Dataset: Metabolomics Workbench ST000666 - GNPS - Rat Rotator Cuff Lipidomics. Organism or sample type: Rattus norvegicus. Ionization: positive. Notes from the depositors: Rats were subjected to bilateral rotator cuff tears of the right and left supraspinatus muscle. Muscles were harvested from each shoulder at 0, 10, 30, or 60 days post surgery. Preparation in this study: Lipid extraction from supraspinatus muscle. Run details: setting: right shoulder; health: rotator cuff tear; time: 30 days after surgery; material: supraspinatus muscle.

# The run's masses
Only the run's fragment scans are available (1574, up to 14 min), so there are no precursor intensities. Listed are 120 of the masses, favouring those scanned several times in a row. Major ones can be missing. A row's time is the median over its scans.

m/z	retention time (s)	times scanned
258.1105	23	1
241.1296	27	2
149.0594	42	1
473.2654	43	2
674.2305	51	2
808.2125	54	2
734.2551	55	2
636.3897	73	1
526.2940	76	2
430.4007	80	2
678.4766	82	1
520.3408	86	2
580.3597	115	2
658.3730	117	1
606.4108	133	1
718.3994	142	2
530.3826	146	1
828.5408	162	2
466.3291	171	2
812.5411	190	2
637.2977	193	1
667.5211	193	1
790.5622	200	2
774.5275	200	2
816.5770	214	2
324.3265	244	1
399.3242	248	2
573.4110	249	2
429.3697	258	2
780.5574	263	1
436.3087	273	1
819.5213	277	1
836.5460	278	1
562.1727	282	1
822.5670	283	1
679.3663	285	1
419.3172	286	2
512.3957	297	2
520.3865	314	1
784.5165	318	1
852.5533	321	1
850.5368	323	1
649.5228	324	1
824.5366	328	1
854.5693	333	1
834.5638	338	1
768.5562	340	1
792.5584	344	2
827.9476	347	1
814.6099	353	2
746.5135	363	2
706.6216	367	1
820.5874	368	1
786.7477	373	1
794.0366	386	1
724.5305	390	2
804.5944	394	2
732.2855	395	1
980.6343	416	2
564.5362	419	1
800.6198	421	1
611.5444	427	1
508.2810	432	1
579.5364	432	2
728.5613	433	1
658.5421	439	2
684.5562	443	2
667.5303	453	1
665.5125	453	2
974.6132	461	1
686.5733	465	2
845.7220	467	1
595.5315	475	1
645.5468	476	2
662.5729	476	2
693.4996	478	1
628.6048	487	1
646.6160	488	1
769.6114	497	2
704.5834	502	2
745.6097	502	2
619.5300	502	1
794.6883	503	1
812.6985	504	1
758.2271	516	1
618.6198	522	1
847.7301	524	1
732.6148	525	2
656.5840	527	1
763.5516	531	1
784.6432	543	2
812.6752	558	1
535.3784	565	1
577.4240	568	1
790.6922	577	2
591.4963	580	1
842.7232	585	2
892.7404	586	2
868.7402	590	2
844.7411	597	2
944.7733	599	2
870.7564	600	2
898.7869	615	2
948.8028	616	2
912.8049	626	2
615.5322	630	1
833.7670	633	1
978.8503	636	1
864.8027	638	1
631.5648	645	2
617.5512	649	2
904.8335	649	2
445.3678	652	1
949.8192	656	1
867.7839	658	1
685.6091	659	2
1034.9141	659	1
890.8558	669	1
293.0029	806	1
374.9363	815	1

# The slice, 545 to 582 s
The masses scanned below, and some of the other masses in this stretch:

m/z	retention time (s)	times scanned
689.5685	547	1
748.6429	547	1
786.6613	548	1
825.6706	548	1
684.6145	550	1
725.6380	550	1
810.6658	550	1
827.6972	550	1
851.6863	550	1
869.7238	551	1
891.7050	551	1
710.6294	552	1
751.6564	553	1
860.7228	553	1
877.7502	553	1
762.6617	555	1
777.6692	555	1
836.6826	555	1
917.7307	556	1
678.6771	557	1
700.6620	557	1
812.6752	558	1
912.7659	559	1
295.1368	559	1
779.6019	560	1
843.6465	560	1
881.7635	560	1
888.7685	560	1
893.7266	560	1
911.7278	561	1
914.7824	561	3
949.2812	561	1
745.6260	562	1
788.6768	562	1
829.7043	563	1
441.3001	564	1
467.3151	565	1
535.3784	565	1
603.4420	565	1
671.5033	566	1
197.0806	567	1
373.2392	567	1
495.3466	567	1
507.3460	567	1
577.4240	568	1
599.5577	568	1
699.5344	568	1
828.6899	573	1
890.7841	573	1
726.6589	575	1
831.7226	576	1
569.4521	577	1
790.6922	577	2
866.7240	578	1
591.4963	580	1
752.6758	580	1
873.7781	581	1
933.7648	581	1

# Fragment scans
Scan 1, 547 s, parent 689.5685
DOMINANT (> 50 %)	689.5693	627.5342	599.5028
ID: Tentative composition C41H78NaO6+.

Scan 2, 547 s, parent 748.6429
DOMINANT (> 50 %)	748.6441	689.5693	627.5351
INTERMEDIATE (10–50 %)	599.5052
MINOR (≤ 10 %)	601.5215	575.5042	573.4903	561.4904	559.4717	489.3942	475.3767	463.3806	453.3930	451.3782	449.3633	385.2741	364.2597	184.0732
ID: Tentative composition C46H86NO6+. This scan alone may not settle the call.

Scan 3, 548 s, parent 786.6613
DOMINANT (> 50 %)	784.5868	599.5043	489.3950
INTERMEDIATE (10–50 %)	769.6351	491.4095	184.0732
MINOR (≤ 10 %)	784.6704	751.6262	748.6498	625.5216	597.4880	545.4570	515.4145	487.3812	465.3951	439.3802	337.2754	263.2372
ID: triacylglycerol; TG 46:5; C49H84O6; [M+NH4]+. Sum composition; the individual chains are not resolved.
Annotated peaks: 439.3802: C27H51O4+; 489.3950: C31H53O4+; 491.4095: C31H55O4+; 597.4880: C39H65O4+ loss of C10H23NO2; 599.5043: C39H67O4+ loss of C10H21NO2; 769.6351: C49H85O6+ loss of NH3

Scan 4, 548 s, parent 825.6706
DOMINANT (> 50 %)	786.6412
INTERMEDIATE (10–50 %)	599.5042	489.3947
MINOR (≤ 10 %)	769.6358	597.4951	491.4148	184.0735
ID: Tentative composition C51H89N2O6+. Another ion of the same compound would help confirm this.

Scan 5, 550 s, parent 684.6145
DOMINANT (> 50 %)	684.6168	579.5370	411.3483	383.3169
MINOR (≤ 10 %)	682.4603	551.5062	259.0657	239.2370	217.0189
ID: Level 3: TG 38:0 | C41H78O6 | [M+NH4]+.
Annotated peaks: 383.3169: C23H43O4+; 411.3483: C25H47O4+; 551.5062: C35H67O4+ loss of C6H15NO2; 579.5370: C37H71O4+ loss of C4H11NO2; 684.6168: C41H82NO6+ precursor

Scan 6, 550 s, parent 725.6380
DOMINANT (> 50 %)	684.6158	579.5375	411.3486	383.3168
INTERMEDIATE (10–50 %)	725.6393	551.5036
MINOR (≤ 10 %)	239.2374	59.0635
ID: Candidate ion formulas, none certain: C43H85N2O6+, score 0.16.

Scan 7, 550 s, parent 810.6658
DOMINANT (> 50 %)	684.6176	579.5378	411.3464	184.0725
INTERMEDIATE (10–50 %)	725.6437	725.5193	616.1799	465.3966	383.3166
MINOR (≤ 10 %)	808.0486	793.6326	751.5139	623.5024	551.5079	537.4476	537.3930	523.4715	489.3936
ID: Level 4: C51H88NO6+.
Annotated peaks: 383.3166: C23H43O4+; 411.3464: C25H47O4+; 465.3966: C29H53O4+; 537.3930: C35H53O4+; 579.5378: C37H71O4+; 623.5024: C41H67O4+ loss of C10H21NO2; 684.6176: C41H82NO6+ loss of C10H6; 725.6437: C48H85O4+ loss of C3H3NO2; 793.6326: C51H85O6+ loss of NH3

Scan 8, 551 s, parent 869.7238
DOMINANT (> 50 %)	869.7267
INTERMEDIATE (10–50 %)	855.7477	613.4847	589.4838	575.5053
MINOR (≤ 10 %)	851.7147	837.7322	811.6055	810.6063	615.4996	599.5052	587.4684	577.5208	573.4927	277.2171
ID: Composition C55H97O7+; not identified further. Class: Glycerolipids.
Annotated peaks: 277.2171: C18H29O2+; 575.5053: C37H67O4+; 577.5208: C37H69O4+; 587.4684: C37H63O5+; 589.4838: C37H65O5+; 599.5052: C39H67O4+; 613.4847: C39H65O5+; 615.4996: C39H67O5+; 851.7147: C55H95O6+ loss of H2O; 869.7267: C55H97O7+ precursor

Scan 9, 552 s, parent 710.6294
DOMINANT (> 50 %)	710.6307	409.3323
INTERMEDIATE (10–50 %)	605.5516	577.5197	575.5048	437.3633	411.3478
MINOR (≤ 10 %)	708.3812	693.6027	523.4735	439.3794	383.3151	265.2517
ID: Level 3: TG 40:1 | C43H80O6 | [M+NH4]+.
Annotated peaks: 409.3323: C25H45O4+; 411.3478: C25H47O4+; 437.3633: C27H49O4+; 577.5197: C37H69O4+ loss of C6H15NO2; 605.5516: C39H73O4+ loss of C4H11NO2; 710.6307: C43H84NO6+ precursor

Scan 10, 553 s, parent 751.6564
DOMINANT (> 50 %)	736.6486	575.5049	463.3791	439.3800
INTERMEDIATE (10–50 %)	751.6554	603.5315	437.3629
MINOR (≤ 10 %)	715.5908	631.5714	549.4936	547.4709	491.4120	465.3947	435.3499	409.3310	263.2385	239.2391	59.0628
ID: Composition C45H87N2O6+; not identified further. Another ion of the same compound would help confirm this.
Annotated peaks: 409.3310: C25H45O4+; 437.3629: C27H49O4+; 439.3800: C27H51O4+; 463.3791: C29H51O4+; 465.3947: C29H53O4+; 491.4120: C31H55O4+; 575.5049: C37H67O4+ loss of C8H20N2O2; 603.5315: C34H71N2O6+ loss of C11H16; 751.6554: C45H87N2O6+ precursor

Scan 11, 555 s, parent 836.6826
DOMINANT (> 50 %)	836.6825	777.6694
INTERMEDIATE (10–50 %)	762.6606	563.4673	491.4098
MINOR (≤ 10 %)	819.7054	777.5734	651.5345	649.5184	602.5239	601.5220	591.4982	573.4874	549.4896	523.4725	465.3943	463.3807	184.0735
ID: Tentative composition C53H90NO6+. This scan alone may not settle the call.

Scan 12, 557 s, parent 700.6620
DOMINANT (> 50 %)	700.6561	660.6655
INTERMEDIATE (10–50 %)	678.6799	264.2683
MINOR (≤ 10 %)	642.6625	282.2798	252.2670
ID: Tentatively the lipid Cer 44:1;O2 (C44H87NO3, [M+Na]+). Another ion of the same compound would help confirm this.
Annotated peaks: 264.2683: C18H34N+; 282.2798: C18H36NO+; 700.6561: C44H87NNaO3+ precursor

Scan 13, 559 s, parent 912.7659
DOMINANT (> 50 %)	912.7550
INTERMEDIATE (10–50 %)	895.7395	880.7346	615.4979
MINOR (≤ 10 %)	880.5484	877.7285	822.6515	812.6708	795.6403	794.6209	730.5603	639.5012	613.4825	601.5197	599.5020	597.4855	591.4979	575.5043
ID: Tentative composition C57H102NO7+.
Annotated peaks: 575.5043: C37H67O4+; 591.4979: C37H67O5+; 597.4855: C39H65O4+; 599.5020: C39H67O4+; 601.5197: C39H69O4+; 613.4825: C39H65O5+; 615.4979: C39H67O5+; 639.5012: C41H67O5+; 730.5603: C44H76NO7+ loss of C13H26; 812.6708: C55H88O4+•; 877.7285: C57H97O6+ loss of H2O + NH3; 895.7395: C57H99O7+ loss of NH3

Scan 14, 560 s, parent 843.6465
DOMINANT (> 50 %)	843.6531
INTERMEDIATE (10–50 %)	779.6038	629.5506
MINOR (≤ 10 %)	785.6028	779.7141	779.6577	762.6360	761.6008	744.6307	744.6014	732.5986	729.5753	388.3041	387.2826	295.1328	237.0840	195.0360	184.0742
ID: Tentative composition C53H88NaO6+. Another ion of the same compound would help confirm this.

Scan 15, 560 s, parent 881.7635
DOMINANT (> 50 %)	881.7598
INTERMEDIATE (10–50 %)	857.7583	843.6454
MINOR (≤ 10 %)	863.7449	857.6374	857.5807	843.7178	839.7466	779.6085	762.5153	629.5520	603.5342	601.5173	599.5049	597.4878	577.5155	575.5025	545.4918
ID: Tentative composition C57H101O6+.

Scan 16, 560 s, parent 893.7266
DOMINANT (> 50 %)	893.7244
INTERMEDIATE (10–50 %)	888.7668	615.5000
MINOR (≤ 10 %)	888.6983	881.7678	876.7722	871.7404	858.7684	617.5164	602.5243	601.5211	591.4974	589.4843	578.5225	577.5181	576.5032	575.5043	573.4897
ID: Composition C55H98NaO7+; not identified further. Class: Glycerolipids. Another ion of the same compound would help confirm this.
Annotated peaks: 573.4897: C37H65O4+; 617.5164: C39H69O5+; 893.7244: C55H98NaO7+ precursor

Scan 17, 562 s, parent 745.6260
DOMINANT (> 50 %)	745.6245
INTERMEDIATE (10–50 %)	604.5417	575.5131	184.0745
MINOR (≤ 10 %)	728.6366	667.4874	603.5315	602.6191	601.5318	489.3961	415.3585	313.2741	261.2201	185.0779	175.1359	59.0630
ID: Tentative composition C42H86N2O6P+. This scan alone may not settle the call.
Annotated peaks: 313.2741: C19H37O3+; 601.5318: C36H74O4P+ loss of C6H12N2O2; 604.5417: C35H75NO4P+ loss of C7H11NO2; 745.6245: C42H86N2O6P+ precursor

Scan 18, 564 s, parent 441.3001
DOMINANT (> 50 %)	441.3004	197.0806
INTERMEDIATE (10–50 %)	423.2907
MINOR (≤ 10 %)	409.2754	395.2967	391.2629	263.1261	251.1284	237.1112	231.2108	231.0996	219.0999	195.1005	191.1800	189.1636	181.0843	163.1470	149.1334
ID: Tentative composition C28H41O4+.
Annotated peaks: 149.1334: C11H17+; 197.0806: C10H13O4+; 231.2108: C17H27+; 237.1112: C13H17O4+; 251.1284: C14H19O4+ loss of C14H22; 395.2967: C27H39O2+ loss of CH2O2; 409.2754: C27H37O3+ loss of CH4O; 423.2907: C28H39O3+ loss of H2O; 441.3004: C28H41O4+ precursor
Candidates for C28H40O4 [M+H]+, with the chance of each: CCCCCC=CCC=CCC=CCC=CCCCC1=C(C)C(=O)C(OC)=C(OC)C1=O 30%; not listed 70%

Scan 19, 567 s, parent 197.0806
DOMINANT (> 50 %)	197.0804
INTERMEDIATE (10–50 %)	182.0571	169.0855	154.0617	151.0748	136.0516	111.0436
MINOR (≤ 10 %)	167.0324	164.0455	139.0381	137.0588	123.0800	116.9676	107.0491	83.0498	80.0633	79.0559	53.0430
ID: Ion C10H13O4+, likely [M+H]+ of C10H12O4; structure open.
Annotated peaks: 83.0498: C5H7O+ loss of C5H6O3; 107.0491: C7H7O+ loss of C3H6O3; 111.0436: C6H7O2+ loss of C4H6O2; 123.0800: C8H11O+ loss of C2H2O3; 136.0516: C8H8O2+•; 151.0748: C9H11O2+ loss of CH2O2; 169.0855: C9H13O3+ loss of CO; 182.0571: C9H10O4+•; 197.0804: C10H13O4+ precursor
Candidates for C10H12O4 [M+H]+, with the chance of each: 2,6-dimethoxy-3,5-dimethylcyclohexa-2,5-diene-1,4-dione, COC1=C(C)C(=O)C(C)=C(OC)C1=O 7%; Aurantiogliocladin, COC1=C(OC)C(=O)C(C)=C(C)C1=O 5%; 4,5-dimethoxy-3,6-dimethylcyclohexa-3,5-diene-1,2-dione, COC1=C(C)C(=O)C(=O)C(C)=C1OC 4%; not listed 84%

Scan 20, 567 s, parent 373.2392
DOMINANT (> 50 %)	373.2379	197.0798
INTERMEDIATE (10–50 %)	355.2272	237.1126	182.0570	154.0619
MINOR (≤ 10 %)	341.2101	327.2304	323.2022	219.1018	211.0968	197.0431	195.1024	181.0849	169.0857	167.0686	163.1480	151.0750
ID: Composition C23H33O4+; not identified further. This scan alone may not settle the call.

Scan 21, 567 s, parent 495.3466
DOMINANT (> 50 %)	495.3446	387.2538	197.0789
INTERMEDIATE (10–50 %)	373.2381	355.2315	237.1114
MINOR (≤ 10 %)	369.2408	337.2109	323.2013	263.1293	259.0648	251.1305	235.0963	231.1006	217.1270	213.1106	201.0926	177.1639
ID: Tentative composition C32H47O4+. This scan alone may not settle the call.

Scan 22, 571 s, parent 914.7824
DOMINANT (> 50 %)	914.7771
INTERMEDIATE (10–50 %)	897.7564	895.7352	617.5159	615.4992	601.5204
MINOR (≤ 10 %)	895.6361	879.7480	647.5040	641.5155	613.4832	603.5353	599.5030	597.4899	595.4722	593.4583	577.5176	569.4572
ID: Composition C57H104NO7+; not identified further.
Annotated peaks: 569.4572: C37H61O4+; 597.4899: C39H65O4+; 599.5030: C39H67O4+; 601.5204: C39H69O4+; 603.5353: C39H71O4+; 613.4832: C39H65O5+; 615.4992: C39H67O5+; 617.5159: C39H69O5+; 641.5155: C41H69O5+; 879.7480: C57H99O6+ loss of H2O + NH3; 897.7564: C57H101O7+ loss of NH3; 914.7771: C57H104NO7+ precursor

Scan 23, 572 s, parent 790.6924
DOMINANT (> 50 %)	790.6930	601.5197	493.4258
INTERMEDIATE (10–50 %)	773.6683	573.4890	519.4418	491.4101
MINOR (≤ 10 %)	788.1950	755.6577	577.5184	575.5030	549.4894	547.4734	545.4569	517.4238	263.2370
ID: [M+NH4]+ of TG 46:3, C49H88O6 (rule-based lipid annotation). Sum composition; the individual chains are not resolved.
Annotated peaks: 263.2370: C18H31O+; 491.4101: C31H55O4+; 493.4258: C31H57O4+; 519.4418: C33H59O4+; 545.4569: C35H61O4+; 547.4734: C35H63O4+; 573.4890: C37H65O4+; 601.5197: C39H69O4+ loss of C10H23NO2; 773.6683: C49H89O6+ loss of NH3; 790.6930: C49H92NO6+ precursor

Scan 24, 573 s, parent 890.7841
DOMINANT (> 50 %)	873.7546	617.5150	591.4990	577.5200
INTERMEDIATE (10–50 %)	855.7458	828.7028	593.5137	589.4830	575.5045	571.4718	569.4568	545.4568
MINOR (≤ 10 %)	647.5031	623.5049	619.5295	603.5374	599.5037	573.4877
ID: Tentative composition C55H104NO7+.
Annotated peaks: 545.4568: C35H61O4+; 573.4877: C37H65O4+; 575.5045: C37H67O4+; 577.5200: C37H69O4+; 589.4830: C37H65O5+; 591.4990: C37H67O5+; 593.5137: C37H69O5+; 603.5374: C39H71O4+; 617.5150: C39H69O5+; 619.5295: C39H71O5+; 855.7458: C55H99O6+ loss of H2O + NH3; 873.7546: C55H101O7+ loss of NH3

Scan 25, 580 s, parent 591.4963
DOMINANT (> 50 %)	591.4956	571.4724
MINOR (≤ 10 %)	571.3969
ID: Candidate ion formulas, none certain: C35H68NaO5+, score 0.18; C32H67N2O7+, score 0.17; C37H67O5+, score 0.14.

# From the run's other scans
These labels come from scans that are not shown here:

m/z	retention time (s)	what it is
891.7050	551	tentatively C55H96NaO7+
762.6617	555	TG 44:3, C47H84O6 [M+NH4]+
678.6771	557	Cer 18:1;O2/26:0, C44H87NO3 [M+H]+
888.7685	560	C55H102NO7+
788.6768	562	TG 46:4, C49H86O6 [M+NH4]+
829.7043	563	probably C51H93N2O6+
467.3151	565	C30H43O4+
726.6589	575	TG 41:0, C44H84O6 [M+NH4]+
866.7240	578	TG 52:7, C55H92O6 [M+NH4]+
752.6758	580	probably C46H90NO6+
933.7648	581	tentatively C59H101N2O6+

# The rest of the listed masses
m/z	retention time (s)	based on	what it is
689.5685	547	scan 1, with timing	probably [M+Na]+ of the molecule that gives 684.6145 (TG 38:0)
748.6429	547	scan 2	tentatively C46H86NO6+
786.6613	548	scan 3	TG 46:5, C49H84O6 [M+NH4]+
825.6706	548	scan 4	tentatively C51H89N2O6+
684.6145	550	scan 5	TG 38:0, C41H78O6 [M+NH4]+
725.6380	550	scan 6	no label
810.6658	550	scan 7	C51H88NO6+
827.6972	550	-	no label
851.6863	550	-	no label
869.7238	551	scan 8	C55H97O7+
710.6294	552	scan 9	TG 40:1, C43H80O6 [M+NH4]+
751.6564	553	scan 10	probably C45H87N2O6+
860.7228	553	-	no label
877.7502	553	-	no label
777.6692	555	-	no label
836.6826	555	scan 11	tentatively C53H90NO6+
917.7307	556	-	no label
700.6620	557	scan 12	tentatively Cer 44:1;O2, C44H87NO3 [M+Na]+
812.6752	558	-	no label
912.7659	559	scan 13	tentatively C57H102NO7+
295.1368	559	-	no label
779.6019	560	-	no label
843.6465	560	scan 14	tentatively C53H88NaO6+
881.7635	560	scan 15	tentatively C57H101O6+
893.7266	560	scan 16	probably C55H98NaO7+
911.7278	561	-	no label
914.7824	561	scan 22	C57H104NO7+
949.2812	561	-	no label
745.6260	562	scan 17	tentatively C42H86N2O6P+
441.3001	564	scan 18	tentatively C28H41O4+
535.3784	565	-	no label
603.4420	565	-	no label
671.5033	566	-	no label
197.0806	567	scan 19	probably C10H12O4 [M+H]+
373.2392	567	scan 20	probably C23H33O4+
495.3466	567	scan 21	tentatively C32H47O4+
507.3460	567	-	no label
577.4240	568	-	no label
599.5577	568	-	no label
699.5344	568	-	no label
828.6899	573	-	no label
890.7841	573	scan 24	tentatively C55H104NO7+
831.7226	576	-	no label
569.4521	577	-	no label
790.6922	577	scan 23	TG 46:3, C49H88O6 [M+NH4]+
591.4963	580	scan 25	no label
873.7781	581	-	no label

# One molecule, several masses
- At 550 s, 2 masses probably come from one molecule, TG 38:0 (C41H78O6): 684.6145 [M+NH4]+ and 689.5685 [M+Na]+.